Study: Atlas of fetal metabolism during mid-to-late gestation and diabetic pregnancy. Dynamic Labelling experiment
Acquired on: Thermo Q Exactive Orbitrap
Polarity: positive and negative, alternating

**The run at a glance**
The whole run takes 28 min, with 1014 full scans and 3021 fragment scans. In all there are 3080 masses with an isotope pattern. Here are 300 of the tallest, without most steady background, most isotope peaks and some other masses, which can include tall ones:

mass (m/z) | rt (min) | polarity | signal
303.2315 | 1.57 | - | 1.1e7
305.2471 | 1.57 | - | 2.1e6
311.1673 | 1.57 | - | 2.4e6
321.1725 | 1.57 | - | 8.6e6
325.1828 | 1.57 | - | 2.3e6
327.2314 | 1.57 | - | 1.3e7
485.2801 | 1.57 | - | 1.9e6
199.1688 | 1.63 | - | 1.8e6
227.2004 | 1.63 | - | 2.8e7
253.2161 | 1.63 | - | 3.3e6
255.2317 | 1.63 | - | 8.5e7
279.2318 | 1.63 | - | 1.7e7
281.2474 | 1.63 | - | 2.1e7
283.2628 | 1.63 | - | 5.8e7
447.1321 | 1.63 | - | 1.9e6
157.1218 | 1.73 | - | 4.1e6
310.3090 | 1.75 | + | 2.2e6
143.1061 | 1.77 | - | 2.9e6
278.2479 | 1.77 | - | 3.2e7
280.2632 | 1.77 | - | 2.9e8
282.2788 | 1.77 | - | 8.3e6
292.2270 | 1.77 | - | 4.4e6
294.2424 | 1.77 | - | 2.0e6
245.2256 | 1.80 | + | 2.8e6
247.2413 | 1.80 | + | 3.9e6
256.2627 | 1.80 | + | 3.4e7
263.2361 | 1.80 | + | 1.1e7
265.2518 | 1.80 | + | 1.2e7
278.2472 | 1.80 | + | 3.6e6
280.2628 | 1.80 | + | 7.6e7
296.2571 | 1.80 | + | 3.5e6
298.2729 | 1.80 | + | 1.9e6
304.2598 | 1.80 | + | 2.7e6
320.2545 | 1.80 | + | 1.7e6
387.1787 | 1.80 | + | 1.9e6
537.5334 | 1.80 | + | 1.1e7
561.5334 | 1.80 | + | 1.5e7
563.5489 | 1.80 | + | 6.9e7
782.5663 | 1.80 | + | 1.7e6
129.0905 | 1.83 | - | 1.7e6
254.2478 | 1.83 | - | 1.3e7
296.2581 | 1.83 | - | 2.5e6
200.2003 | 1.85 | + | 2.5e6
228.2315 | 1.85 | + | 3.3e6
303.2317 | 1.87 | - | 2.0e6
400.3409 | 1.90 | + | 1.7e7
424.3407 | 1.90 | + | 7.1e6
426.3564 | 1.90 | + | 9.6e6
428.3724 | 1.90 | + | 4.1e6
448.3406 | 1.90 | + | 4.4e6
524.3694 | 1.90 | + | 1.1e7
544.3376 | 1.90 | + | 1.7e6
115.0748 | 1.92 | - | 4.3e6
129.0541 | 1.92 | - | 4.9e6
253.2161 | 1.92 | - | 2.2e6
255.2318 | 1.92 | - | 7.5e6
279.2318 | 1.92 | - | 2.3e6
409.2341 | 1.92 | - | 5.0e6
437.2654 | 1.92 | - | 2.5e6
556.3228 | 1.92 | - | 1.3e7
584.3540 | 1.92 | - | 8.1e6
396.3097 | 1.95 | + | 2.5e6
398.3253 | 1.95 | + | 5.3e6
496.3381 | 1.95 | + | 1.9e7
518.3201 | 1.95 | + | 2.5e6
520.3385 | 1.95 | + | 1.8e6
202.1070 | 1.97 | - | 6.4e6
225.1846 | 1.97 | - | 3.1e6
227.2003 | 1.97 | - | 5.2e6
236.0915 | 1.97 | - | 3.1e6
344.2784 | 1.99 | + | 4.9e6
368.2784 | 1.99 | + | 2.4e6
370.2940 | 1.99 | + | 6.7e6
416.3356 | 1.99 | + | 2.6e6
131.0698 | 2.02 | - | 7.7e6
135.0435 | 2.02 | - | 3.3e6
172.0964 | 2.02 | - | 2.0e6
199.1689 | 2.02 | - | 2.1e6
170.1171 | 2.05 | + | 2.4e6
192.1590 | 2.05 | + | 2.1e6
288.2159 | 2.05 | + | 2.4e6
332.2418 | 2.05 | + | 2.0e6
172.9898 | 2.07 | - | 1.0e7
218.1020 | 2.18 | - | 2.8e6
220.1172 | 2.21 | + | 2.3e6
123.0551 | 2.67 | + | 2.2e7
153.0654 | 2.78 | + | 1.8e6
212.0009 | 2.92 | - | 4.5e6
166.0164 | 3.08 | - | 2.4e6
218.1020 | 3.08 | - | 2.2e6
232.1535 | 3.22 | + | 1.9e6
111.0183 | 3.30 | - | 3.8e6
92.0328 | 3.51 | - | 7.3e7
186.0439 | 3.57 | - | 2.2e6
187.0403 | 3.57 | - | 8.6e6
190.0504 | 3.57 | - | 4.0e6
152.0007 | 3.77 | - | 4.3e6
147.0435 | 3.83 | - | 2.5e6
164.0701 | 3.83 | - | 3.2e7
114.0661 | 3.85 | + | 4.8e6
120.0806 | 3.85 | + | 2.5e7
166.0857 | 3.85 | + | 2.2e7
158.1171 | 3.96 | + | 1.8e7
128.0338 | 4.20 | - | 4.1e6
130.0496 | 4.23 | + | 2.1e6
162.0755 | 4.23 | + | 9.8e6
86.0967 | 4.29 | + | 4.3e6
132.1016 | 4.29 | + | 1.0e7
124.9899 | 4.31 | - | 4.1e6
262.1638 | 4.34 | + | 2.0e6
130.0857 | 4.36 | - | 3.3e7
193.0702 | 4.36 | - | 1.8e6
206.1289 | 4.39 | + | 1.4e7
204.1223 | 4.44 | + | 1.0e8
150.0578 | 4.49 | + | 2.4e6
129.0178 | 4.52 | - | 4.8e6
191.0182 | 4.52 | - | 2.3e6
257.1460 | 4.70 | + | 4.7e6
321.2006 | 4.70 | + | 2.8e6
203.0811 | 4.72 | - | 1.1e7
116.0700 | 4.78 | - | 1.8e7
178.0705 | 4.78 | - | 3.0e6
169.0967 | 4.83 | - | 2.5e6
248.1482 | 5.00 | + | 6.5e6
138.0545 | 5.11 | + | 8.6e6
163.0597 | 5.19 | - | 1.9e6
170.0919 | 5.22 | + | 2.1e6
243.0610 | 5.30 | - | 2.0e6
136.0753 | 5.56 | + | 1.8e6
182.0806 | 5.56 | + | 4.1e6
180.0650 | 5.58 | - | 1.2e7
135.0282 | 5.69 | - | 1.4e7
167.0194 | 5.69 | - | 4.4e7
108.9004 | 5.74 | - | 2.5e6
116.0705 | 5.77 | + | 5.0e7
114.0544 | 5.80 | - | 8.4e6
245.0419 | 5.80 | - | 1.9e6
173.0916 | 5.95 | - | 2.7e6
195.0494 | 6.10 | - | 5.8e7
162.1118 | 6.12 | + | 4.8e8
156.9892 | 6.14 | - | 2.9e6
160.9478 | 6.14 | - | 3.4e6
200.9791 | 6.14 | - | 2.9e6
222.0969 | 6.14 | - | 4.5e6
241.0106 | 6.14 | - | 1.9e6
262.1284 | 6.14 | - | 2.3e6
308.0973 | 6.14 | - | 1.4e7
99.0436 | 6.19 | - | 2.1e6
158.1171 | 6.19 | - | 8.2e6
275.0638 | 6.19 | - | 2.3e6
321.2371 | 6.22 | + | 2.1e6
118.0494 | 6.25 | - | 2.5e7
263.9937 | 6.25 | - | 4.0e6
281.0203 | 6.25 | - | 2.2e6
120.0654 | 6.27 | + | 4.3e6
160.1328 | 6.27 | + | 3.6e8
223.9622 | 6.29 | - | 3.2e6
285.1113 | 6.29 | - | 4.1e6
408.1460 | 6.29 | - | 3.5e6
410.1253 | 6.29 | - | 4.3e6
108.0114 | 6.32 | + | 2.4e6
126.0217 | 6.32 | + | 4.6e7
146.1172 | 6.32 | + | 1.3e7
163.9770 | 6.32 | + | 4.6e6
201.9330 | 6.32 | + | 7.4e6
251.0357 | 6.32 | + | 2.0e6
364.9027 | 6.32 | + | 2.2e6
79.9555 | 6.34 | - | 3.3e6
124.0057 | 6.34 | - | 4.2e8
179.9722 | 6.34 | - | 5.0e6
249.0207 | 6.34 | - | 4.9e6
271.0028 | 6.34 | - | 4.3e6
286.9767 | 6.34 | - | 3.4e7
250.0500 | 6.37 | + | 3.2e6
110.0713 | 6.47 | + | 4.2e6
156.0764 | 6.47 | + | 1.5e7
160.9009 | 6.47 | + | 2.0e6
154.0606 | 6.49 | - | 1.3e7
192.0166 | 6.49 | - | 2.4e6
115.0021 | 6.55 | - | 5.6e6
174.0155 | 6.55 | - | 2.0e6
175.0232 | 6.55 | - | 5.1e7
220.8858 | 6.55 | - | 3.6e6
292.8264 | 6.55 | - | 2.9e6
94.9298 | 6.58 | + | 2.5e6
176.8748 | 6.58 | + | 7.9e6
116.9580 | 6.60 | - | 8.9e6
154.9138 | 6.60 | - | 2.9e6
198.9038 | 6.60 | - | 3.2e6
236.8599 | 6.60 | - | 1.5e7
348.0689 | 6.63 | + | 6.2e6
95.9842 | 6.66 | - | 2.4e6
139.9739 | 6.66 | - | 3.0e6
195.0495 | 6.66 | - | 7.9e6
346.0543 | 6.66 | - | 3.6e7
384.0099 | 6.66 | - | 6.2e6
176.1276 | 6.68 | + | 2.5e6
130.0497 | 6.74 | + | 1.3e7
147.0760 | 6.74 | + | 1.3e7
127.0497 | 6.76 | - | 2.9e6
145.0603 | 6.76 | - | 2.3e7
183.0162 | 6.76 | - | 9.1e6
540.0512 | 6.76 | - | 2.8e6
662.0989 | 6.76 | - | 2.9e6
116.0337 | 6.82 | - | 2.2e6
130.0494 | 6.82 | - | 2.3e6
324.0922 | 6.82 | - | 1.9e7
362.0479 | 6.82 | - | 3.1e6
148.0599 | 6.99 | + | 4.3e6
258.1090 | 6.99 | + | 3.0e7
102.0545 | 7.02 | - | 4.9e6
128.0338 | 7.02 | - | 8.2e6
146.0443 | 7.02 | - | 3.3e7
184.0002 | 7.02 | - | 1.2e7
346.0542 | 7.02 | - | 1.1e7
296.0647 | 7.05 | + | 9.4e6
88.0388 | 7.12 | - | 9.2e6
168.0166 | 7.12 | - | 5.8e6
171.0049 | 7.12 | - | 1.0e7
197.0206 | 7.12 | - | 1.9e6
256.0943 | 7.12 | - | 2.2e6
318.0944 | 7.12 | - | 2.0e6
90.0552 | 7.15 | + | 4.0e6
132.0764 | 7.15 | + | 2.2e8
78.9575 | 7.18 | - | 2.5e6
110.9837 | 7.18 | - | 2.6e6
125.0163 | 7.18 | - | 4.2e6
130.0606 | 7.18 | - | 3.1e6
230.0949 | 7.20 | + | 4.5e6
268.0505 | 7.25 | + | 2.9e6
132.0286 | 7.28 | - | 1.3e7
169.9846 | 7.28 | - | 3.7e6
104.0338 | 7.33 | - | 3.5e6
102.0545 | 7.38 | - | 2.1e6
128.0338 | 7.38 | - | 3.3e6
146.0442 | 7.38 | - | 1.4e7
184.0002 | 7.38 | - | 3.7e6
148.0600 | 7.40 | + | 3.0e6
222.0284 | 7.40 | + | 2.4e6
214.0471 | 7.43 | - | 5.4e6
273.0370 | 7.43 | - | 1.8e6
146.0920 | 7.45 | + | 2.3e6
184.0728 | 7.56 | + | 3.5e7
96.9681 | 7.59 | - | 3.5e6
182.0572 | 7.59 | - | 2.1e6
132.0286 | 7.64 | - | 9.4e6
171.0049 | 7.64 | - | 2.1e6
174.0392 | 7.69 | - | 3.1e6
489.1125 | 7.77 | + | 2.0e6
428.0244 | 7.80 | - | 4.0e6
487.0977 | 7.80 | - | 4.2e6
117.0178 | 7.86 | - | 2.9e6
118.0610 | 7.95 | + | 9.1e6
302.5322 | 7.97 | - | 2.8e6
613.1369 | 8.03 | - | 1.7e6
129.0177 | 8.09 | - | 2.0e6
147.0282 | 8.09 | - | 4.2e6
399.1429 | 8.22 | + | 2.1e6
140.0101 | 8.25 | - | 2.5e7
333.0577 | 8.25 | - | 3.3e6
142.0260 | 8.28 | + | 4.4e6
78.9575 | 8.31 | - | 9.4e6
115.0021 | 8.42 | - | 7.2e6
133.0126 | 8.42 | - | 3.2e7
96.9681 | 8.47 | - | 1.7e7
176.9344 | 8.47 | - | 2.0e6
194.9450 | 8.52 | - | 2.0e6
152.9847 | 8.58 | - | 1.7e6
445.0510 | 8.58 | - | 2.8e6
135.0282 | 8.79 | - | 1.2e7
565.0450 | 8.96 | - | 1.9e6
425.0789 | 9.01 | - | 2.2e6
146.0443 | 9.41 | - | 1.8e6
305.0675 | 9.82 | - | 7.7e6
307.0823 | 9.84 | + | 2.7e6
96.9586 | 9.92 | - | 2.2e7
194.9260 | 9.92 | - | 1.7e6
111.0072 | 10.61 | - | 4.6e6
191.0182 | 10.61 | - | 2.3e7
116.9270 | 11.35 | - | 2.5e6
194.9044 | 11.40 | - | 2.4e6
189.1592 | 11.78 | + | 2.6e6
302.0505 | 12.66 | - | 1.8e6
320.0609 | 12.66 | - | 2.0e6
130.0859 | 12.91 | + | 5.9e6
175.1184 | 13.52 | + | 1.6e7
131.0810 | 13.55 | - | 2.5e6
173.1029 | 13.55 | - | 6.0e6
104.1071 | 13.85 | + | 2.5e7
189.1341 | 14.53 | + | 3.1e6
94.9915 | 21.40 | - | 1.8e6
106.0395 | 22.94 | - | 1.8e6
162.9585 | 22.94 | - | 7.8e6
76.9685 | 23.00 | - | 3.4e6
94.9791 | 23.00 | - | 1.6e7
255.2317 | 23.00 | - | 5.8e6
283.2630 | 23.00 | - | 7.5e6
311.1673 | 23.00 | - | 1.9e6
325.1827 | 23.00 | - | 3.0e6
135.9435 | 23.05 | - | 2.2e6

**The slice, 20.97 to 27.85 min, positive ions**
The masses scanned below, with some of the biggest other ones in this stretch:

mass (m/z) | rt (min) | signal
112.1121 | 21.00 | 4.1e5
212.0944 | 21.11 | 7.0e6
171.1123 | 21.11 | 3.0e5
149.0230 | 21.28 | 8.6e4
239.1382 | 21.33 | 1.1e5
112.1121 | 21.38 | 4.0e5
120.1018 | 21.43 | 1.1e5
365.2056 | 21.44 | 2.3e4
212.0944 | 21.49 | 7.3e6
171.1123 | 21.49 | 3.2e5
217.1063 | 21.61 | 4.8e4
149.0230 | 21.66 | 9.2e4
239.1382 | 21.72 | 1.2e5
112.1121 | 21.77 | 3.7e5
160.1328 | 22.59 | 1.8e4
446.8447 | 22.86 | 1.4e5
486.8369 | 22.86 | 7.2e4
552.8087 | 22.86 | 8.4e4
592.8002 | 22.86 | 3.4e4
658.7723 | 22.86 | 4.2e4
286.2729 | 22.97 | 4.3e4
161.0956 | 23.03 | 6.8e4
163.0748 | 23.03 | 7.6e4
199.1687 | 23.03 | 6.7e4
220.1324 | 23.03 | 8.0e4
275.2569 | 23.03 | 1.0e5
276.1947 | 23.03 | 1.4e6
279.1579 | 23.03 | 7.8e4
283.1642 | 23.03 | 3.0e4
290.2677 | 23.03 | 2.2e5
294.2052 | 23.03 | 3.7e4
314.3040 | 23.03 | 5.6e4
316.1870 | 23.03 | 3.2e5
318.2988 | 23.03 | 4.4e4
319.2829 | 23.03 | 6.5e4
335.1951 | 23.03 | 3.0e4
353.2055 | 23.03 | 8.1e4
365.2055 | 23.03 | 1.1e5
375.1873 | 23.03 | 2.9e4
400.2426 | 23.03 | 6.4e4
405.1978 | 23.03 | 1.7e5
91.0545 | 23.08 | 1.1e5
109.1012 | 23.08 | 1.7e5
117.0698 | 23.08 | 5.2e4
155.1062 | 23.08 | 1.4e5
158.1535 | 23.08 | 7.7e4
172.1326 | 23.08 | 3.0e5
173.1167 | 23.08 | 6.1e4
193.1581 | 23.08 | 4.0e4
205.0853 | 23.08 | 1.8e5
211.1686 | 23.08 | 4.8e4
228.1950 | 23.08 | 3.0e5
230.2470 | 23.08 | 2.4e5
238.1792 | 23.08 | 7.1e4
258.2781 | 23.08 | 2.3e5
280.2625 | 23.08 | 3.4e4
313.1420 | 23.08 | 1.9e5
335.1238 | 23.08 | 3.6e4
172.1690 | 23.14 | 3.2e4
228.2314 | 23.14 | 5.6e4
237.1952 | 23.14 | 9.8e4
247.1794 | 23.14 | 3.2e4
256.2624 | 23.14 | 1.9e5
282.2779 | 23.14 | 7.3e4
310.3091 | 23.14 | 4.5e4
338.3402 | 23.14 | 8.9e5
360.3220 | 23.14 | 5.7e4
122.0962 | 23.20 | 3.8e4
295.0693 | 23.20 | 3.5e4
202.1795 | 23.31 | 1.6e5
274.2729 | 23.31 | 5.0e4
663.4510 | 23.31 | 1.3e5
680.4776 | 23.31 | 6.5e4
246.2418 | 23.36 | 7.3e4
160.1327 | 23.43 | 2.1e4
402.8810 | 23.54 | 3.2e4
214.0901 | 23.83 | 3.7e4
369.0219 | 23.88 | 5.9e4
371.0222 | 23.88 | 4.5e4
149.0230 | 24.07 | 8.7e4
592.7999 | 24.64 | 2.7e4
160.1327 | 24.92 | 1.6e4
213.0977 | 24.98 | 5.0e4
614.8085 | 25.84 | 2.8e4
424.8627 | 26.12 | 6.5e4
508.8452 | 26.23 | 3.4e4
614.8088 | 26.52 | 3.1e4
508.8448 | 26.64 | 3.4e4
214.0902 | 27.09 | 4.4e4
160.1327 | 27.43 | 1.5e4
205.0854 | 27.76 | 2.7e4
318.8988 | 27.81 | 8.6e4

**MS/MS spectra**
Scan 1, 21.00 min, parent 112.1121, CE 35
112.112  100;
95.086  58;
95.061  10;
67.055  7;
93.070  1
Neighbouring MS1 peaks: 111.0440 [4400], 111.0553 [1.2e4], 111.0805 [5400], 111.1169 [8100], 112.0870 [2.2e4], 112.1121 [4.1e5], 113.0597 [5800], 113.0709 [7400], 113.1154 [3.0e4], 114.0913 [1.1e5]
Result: Ion formula C7H14N+; adduct and structure open.
Peak formulas, by exact mass:
  67.055: C5H7+ (loss of C2H7N)
  95.086: C7H11+ (loss of NH3)
  112.112: C7H14N+ (precursor)

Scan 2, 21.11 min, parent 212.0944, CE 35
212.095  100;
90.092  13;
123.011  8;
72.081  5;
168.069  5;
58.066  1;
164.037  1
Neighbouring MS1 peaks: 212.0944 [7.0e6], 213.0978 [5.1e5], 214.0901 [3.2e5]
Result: Ion formula C7H18NO4S+; adduct and structure open. Class: Organic sulfonic acids and derivatives.
Peak formulas, by exact mass:
  58.066: C3H8N+
  72.081: C4H10N+
  90.092: C4H12NO+
  123.011: C3H7O3S+ (loss of C4H11NO)
  164.037: C5H10NO3S+
  168.069: C5H14NO3S+ (loss of C2H4O)
  212.095: C7H18NO4S+ (precursor)

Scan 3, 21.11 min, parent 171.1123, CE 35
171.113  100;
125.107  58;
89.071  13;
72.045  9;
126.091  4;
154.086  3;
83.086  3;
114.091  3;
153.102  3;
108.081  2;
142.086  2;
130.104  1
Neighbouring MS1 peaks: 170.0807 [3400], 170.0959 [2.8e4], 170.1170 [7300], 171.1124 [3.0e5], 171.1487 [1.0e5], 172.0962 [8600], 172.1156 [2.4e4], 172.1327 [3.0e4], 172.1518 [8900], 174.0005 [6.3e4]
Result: Ion formula C8H15N2O2+; adduct and structure open.
Peak formulas, by exact mass:
  72.045: C3H6NO+ (loss of C5H9NO)
  83.086: C6H11+ (loss of C2H4N2O2)
  89.071: C3H9N2O+ (loss of C5H6O)
  114.091: C6H12NO+ (loss of C2H3NO)
  125.107: C7H13N2+ (loss of CH2O2)
  126.091: C7H12NO+ (loss of CH3NO)
  153.102: C8H13N2O+ (loss of H2O)
  154.086: C8H12NO2+ (loss of NH3)
  171.113: C8H15N2O2+ (precursor)

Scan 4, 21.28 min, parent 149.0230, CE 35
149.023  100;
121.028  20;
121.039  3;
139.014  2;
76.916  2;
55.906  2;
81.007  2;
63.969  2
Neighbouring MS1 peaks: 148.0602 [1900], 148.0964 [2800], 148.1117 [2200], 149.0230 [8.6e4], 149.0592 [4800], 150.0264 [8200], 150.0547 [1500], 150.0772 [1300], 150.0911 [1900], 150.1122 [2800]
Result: Best ion formula, uncertain: C8H5O3+.
Peak formulas, by exact mass:
  121.028: C7H5O2+ (loss of CO)
  149.023: C8H5O3+ (precursor)

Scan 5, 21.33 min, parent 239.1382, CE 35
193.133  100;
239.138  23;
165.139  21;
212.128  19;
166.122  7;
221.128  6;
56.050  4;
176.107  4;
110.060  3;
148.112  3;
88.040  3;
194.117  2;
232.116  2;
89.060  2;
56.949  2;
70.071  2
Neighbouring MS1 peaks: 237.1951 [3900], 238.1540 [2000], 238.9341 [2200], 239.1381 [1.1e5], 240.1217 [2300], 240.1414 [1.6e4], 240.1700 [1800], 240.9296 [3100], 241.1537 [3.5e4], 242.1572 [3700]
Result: Ion formula C12H19N2O3+; adduct and structure open. Class: Carboxylic acids and derivatives.
Peak formulas, by exact mass:
  56.050: C3H6N+
  165.139: C10H17N2+ (loss of C2H2O3)
  166.122: C10H16NO+ (loss of C2H3NO2)
  193.133: C11H17N2O+ (loss of CH2O2)
  212.128: C11H18NO3+ (loss of HCN)
  221.128: C12H17N2O2+ (loss of H2O)
  239.138: C12H19N2O3+ (precursor)
Ranked candidates for C12H18N2O3 [M+H]+:
  O=C(O)C1C2CNCC(C2)C2CCCC(=O)N21 0.04
  2-amino-6-(2-formyl-5-methylpyrrol-1-yl)hexanoic acid, Cc1ccc(C=O)n1CCCCC(N)C(=O)O (in silico) 0.04
  O=C(O)C1CC2(CN1)CC1(CCCC1)NC2=O 0.03
  other 0.89

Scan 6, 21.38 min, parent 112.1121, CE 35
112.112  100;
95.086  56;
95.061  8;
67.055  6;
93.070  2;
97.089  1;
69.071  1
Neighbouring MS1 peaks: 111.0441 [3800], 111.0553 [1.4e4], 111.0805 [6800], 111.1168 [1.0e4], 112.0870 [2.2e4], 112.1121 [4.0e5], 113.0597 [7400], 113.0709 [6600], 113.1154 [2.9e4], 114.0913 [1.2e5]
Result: Ion formula C7H14N+; adduct and structure open.
Peak formulas, by exact mass:
  67.055: C5H7+ (loss of C2H7N)
  95.086: C7H11+ (loss of NH3)
  112.112: C7H14N+ (precursor)

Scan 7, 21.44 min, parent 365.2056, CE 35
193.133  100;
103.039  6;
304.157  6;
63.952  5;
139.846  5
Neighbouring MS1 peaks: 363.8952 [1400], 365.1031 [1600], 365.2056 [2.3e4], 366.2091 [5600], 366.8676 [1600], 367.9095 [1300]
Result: Fragments with one fitting formula: 103.039 C4H7O3+. Formula candidates: C19H29N2O5+, score 0.37. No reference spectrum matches.

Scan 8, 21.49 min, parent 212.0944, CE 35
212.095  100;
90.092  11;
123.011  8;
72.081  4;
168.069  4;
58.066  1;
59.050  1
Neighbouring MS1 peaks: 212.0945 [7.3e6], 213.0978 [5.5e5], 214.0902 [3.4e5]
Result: Ion formula C7H18NO4S+; adduct and structure open. Class: Organic sulfonic acids and derivatives.
Peak formulas, by exact mass:
  58.066: C3H8N+
  59.050: C3H7O+
  72.081: C4H10N+
  90.092: C4H12NO+
  123.011: C3H7O3S+ (loss of C4H11NO)
  168.069: C5H14NO3S+ (loss of C2H4O)
  212.095: C7H18NO4S+ (precursor)

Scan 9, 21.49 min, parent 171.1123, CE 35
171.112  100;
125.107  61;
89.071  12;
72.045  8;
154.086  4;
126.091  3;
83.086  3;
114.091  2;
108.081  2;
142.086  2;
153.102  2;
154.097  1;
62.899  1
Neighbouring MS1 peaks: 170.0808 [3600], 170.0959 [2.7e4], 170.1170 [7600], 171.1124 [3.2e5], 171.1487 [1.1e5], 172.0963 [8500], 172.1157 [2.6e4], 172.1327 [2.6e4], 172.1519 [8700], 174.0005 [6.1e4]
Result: Ion formula C8H15N2O2+; adduct and structure open.
Peak formulas, by exact mass:
  72.045: C3H6NO+ (loss of C5H9NO)
  83.086: C6H11+ (loss of C2H4N2O2)
  89.071: C3H9N2O+ (loss of C5H6O)
  108.081: C7H10N+ (loss of CH5NO2)
  114.091: C6H12NO+ (loss of C2H3NO)
  125.107: C7H13N2+ (loss of CH2O2)
  126.091: C7H12NO+ (loss of CH3NO)
  154.086: C8H12NO2+ (loss of NH3)
  171.112: C8H15N2O2+ (precursor)

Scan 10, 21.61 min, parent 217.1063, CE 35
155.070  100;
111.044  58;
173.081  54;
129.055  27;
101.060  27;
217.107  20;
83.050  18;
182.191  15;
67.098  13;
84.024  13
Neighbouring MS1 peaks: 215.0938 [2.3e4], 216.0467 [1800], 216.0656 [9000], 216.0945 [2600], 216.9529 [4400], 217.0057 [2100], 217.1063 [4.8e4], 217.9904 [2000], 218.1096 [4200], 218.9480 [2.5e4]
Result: C10H17O5+; most likely C10H16O5 as [M+H]+. No structure assigned.
Peak formulas, by exact mass:
  83.050: C5H7O+
  101.060: C5H9O2+
  111.044: C6H7O2+
  129.055: C6H9O3+ (loss of C4H8O2)
  155.070: C8H11O3+ (loss of C2H6O2)
  173.081: C8H13O4+ (loss of C2H4O)
  217.107: C10H17O5+ (precursor)

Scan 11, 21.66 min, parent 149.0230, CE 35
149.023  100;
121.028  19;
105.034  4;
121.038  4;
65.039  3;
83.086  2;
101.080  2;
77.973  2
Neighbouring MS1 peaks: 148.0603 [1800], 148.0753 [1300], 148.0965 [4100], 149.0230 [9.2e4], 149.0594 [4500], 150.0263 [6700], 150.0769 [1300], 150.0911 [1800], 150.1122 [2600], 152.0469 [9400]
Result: Ion formula C8H5O3+; adduct and structure open.
Peak formulas, by exact mass:
  65.039: C5H5+ (loss of C3O3)
  105.034: C7H5O+ (loss of CO2)
  121.028: C7H5O2+ (loss of CO)
  149.023: C8H5O3+ (precursor)

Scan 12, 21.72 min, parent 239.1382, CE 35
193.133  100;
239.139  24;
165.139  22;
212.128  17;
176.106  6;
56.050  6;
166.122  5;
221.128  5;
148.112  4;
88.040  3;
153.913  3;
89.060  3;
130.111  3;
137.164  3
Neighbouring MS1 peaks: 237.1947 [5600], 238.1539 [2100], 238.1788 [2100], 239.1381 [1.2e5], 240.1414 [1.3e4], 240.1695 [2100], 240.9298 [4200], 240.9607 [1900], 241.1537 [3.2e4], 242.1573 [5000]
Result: Ion formula C12H19N2O3+; adduct and structure open. Class: Carboxylic acids and derivatives.
Peak formulas, by exact mass:
  56.050: C3H6N+
  148.112: C10H14N+ (loss of C2H5NO3)
  165.139: C10H17N2+ (loss of C2H2O3)
  166.122: C10H16NO+ (loss of C2H3NO2)
  176.106: C11H14NO+ (loss of CH5NO2)
  193.133: C11H17N2O+ (loss of CH2O2)
  212.128: C11H18NO3+ (loss of HCN)
  221.128: C12H17N2O2+ (loss of H2O)
  239.139: C12H19N2O3+ (precursor)
Ranked candidates for C12H18N2O3 [M+H]+:
  O=C(O)C1C2CNCC(C2)C2CCCC(=O)N21 0.04
  2-amino-6-(2-formyl-5-methylpyrrol-1-yl)hexanoic acid, Cc1ccc(C=O)n1CCCCC(N)C(=O)O (in silico) 0.04
  O=C(O)C1CC2(CN1)CC1(CCCC1)NC2=O 0.03
  other 0.89

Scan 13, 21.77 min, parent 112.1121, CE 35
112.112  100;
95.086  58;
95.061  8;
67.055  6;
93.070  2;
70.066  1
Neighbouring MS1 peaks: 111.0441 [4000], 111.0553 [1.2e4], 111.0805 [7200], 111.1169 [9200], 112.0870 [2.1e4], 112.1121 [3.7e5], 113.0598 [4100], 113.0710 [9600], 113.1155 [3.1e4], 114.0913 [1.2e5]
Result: Ion formula C7H14N+; adduct and structure open.
Peak formulas, by exact mass:
  67.055: C5H7+ (loss of C2H7N)
  95.086: C7H11+ (loss of NH3)
  112.112: C7H14N+ (precursor)

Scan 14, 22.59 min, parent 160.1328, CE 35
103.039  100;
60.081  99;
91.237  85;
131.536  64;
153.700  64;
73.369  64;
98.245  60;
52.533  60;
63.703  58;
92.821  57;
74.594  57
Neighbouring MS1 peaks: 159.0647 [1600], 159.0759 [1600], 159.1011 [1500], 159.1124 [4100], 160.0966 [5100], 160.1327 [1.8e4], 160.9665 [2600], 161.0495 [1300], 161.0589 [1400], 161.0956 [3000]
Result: Best ion formula, uncertain: C8H18NO2+. Some main peaks are unassigned, so the spectrum may be mixed.

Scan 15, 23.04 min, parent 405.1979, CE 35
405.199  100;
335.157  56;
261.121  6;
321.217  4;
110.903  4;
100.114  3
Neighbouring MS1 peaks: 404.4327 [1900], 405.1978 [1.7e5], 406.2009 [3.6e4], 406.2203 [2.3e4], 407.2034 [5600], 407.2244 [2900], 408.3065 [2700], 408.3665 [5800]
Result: Formula candidates: C19H30N2NaO6+, score 0.17. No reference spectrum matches.

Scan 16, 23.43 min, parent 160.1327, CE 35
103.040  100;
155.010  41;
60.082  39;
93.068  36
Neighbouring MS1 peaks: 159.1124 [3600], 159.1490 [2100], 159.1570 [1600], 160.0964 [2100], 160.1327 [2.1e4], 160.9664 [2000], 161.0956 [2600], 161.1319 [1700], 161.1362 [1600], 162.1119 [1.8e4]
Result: Ion formula C8H18NO2+; adduct and structure open. Some main peaks are unassigned, so the spectrum may be mixed.

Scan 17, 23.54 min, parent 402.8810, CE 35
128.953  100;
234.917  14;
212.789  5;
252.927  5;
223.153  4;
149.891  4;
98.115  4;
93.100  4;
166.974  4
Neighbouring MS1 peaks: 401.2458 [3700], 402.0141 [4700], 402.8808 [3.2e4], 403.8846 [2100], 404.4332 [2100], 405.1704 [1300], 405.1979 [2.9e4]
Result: Reads as inorganic or metal-containing ion.

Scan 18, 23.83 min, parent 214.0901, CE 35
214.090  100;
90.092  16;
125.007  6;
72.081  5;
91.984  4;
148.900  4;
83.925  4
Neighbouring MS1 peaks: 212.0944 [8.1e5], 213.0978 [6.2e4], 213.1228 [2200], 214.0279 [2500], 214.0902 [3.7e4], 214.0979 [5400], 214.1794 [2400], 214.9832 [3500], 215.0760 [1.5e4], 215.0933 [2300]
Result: Best ion formula, uncertain: C7H18NO4S+. The selected precursor is its M+2 isotope peak.

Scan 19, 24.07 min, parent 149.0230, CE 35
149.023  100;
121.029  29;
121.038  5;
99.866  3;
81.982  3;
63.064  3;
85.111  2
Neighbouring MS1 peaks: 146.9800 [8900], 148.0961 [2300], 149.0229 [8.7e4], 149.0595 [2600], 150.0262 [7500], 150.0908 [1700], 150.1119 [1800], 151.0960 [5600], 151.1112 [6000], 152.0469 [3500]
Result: Best ion formula, uncertain: C8H5O3+.
Peak formulas, by exact mass:
  121.029: C7H5O2+ (loss of CO)
  149.023: C8H5O3+ (precursor)

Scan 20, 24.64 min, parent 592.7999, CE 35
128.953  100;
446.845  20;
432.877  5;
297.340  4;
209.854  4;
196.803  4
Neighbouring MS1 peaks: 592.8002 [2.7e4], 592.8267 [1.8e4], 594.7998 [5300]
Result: Reads as inorganic or metal-containing ion.

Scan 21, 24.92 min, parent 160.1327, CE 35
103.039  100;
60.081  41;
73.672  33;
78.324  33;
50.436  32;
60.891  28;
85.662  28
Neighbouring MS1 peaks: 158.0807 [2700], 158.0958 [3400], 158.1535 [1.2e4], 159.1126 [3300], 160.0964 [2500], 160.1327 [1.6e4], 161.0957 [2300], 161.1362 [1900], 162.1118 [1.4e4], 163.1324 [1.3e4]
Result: Best ion formula, uncertain: C8H18NO2+. Some main peaks are unassigned, so the spectrum may be mixed.

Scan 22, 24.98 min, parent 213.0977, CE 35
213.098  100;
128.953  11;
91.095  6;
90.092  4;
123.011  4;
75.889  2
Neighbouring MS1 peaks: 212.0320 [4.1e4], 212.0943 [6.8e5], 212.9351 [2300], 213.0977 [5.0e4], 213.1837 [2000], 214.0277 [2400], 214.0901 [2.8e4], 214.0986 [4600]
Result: Ion formula C7H18NO4S+; adduct and structure open. The selected precursor is its M+1 isotope peak.

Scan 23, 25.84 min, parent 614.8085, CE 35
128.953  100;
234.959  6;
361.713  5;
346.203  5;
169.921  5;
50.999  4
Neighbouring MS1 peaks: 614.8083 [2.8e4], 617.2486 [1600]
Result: Reads as inorganic or metal-containing ion.

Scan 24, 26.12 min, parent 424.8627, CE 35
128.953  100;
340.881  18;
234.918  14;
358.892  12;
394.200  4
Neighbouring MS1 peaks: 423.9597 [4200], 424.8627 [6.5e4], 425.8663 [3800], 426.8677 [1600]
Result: Reads as inorganic or metal-containing ion.

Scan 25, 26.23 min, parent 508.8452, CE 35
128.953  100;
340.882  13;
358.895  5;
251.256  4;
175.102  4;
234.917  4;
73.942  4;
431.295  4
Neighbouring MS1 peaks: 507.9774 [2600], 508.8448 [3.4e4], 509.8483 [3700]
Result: Reads as inorganic or metal-containing ion.

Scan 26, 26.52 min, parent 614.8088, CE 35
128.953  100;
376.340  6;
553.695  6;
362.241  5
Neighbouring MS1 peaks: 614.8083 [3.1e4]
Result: Reads as inorganic or metal-containing ion.

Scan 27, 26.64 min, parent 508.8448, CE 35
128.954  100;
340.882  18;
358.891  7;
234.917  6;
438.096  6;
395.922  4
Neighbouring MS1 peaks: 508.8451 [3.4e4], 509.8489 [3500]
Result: Reads as inorganic or metal-containing ion.

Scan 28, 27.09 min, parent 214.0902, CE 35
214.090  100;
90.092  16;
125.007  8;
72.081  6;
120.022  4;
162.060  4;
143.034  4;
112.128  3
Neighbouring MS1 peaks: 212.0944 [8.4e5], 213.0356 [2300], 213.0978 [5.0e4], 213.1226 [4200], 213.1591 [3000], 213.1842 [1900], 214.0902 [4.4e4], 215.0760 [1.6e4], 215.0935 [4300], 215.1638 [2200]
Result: Best ion formula, uncertain: C7H18NO4S+. The selected precursor is its M+2 isotope peak.

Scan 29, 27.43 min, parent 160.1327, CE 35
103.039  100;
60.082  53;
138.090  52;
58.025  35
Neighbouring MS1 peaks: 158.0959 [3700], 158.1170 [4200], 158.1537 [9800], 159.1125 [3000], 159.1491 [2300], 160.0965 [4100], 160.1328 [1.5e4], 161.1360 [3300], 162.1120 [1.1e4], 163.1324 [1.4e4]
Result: Best ion formula, uncertain: C8H18NO2+. Some main peaks are unassigned, so the spectrum may be mixed.

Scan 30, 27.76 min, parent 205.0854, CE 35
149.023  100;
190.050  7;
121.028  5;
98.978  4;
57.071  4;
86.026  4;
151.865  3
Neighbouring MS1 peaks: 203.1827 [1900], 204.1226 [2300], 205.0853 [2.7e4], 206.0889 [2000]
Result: Likely Monobutyl phthalate, CCCCOC(=O)c1ccccc1C(=O)O or a close isomer (C12H14O4, [M+H-H2O]+). Class: Benzene and substituted derivatives.
Peak formulas, by exact mass:
  121.028: C7H5O2+ (loss of C5H8O)
  149.023: C8H5O3+ (loss of C4H8)
Ranked candidates for C12H14O4 [M+H-H2O]+:
  Monobutyl phthalate, CCCCOC(=O)c1ccccc1C(=O)O 0.40
  other 0.60

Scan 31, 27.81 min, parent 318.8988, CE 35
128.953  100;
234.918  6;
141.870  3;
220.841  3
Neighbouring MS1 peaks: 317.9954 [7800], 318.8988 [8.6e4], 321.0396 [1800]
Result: Reads as inorganic or metal-containing ion.

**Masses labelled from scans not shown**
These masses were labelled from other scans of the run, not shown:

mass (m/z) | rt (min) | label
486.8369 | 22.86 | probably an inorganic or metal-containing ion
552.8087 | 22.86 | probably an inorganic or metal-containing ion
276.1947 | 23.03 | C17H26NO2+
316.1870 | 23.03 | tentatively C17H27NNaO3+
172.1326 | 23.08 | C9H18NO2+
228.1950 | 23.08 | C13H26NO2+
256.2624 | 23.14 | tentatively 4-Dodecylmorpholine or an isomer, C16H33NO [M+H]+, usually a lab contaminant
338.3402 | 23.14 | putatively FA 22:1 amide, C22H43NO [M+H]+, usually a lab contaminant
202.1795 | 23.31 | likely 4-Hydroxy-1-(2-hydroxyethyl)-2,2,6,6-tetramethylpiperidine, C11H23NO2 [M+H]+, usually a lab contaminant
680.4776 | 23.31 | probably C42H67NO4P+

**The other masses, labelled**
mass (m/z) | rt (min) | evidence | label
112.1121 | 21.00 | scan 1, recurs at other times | C7H14N+ (perhaps background, or a peak's tail)
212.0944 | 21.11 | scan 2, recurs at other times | C7H18NO4S+ (perhaps background, or a peak's tail)
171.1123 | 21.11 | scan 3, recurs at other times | C8H15N2O2+ (perhaps background, or a peak's tail)
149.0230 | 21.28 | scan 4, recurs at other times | tentatively C8H5O3+ (perhaps background, or a peak's tail)
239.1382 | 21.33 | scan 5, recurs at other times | C12H19N2O3+ (perhaps background, or a peak's tail)
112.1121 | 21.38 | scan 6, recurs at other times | C7H14N+ (perhaps background, or a peak's tail)
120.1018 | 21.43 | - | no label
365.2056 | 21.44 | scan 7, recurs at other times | no label (perhaps background, or a peak's tail)
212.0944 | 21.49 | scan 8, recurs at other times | C7H18NO4S+ (perhaps background, or a peak's tail)
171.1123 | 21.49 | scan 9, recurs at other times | C8H15N2O2+ (perhaps background, or a peak's tail)
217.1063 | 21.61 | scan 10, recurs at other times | probably C10H16O5 [M+H]+ (perhaps background, or a peak's tail)
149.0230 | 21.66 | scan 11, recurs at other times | C8H5O3+ (perhaps background, or a peak's tail)
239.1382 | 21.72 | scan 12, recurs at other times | C12H19N2O3+ (perhaps background, or a peak's tail)
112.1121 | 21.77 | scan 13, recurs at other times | C7H14N+ (perhaps background, or a peak's tail)
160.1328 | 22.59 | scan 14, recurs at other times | tentatively C8H18NO2+ (the spectrum may be mixed) (perhaps background, or a peak's tail)
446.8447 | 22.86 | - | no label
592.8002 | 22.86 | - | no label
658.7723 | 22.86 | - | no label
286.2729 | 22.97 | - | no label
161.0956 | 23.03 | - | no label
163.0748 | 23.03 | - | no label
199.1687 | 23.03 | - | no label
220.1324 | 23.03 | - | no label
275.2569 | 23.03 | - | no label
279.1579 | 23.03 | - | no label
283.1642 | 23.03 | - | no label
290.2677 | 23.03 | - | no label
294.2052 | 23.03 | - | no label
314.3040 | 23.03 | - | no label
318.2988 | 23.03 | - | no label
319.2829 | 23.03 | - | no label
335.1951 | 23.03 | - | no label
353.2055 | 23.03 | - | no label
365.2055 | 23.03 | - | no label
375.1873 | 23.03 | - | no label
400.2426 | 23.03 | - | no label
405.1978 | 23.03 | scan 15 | no label
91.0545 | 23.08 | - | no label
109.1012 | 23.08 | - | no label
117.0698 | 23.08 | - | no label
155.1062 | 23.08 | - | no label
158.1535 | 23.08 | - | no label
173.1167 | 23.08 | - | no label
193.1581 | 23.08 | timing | probably [M+H-H2O]+ of the molecule that gives 228.1950 (C13H22O2)
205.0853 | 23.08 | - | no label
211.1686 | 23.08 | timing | probably [M+H]+ of the molecule that gives 228.1950 (C13H22O2)
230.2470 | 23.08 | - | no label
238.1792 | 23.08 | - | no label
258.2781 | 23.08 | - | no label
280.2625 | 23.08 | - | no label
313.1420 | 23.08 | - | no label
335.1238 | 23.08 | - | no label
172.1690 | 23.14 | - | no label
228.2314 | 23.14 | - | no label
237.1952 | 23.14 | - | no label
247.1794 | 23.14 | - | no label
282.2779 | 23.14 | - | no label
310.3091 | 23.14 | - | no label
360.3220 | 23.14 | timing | probably [M+Na]+ of the molecule that gives 338.3402 (putatively FA 22:1 amide), usually a lab contaminant
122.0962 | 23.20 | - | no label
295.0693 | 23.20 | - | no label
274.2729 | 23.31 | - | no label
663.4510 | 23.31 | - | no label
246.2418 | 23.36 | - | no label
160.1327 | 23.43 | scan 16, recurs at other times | probably C8H18NO2+ (the spectrum may be mixed) (perhaps background, or a peak's tail)
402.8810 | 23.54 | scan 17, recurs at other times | probably an inorganic or metal-containing ion (perhaps background, or a peak's tail)
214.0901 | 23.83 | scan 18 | perhaps an isotope peak of C7H18NO4S+
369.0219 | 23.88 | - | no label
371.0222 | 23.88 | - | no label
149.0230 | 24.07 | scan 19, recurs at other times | tentatively C8H5O3+ (perhaps background, or a peak's tail)
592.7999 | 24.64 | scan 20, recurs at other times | probably an inorganic or metal-containing ion (perhaps background, or a peak's tail)
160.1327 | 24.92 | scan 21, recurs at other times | tentatively C8H18NO2+ (the spectrum may be mixed) (perhaps background, or a peak's tail)
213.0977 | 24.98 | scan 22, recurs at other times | perhaps an isotope peak of C7H18NO4S+ (perhaps background, or a peak's tail)
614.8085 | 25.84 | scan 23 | probably an inorganic or metal-containing ion
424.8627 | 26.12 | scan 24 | probably an inorganic or metal-containing ion
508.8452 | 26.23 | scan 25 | probably an inorganic or metal-containing ion
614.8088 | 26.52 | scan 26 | probably an inorganic or metal-containing ion
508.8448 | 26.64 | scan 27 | probably an inorganic or metal-containing ion
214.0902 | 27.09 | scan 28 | perhaps an isotope peak of C7H18NO4S+
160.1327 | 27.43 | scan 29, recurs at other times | tentatively C8H18NO2+ (the spectrum may be mixed) (perhaps background, or a peak's tail)
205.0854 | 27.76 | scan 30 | likely Monobutyl phthalate or an isomer, C12H14O4 [M+H-H2O]+, usually a lab contaminant
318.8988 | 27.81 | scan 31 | probably an inorganic or metal-containing ion

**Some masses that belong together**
- At 23.08 min, 3 masses probably come from one molecule, C13H22O2: 228.1950 [M+NH4]+, 211.1686 [M+H]+ and 193.1581 [M+H-H2O]+.
- At 23.14 min, 2 masses probably come from one molecule, putatively FA 22:1 amide (C22H43NO), usually a lab contaminant: 338.3402 [M+H]+ and 360.3220 [M+Na]+.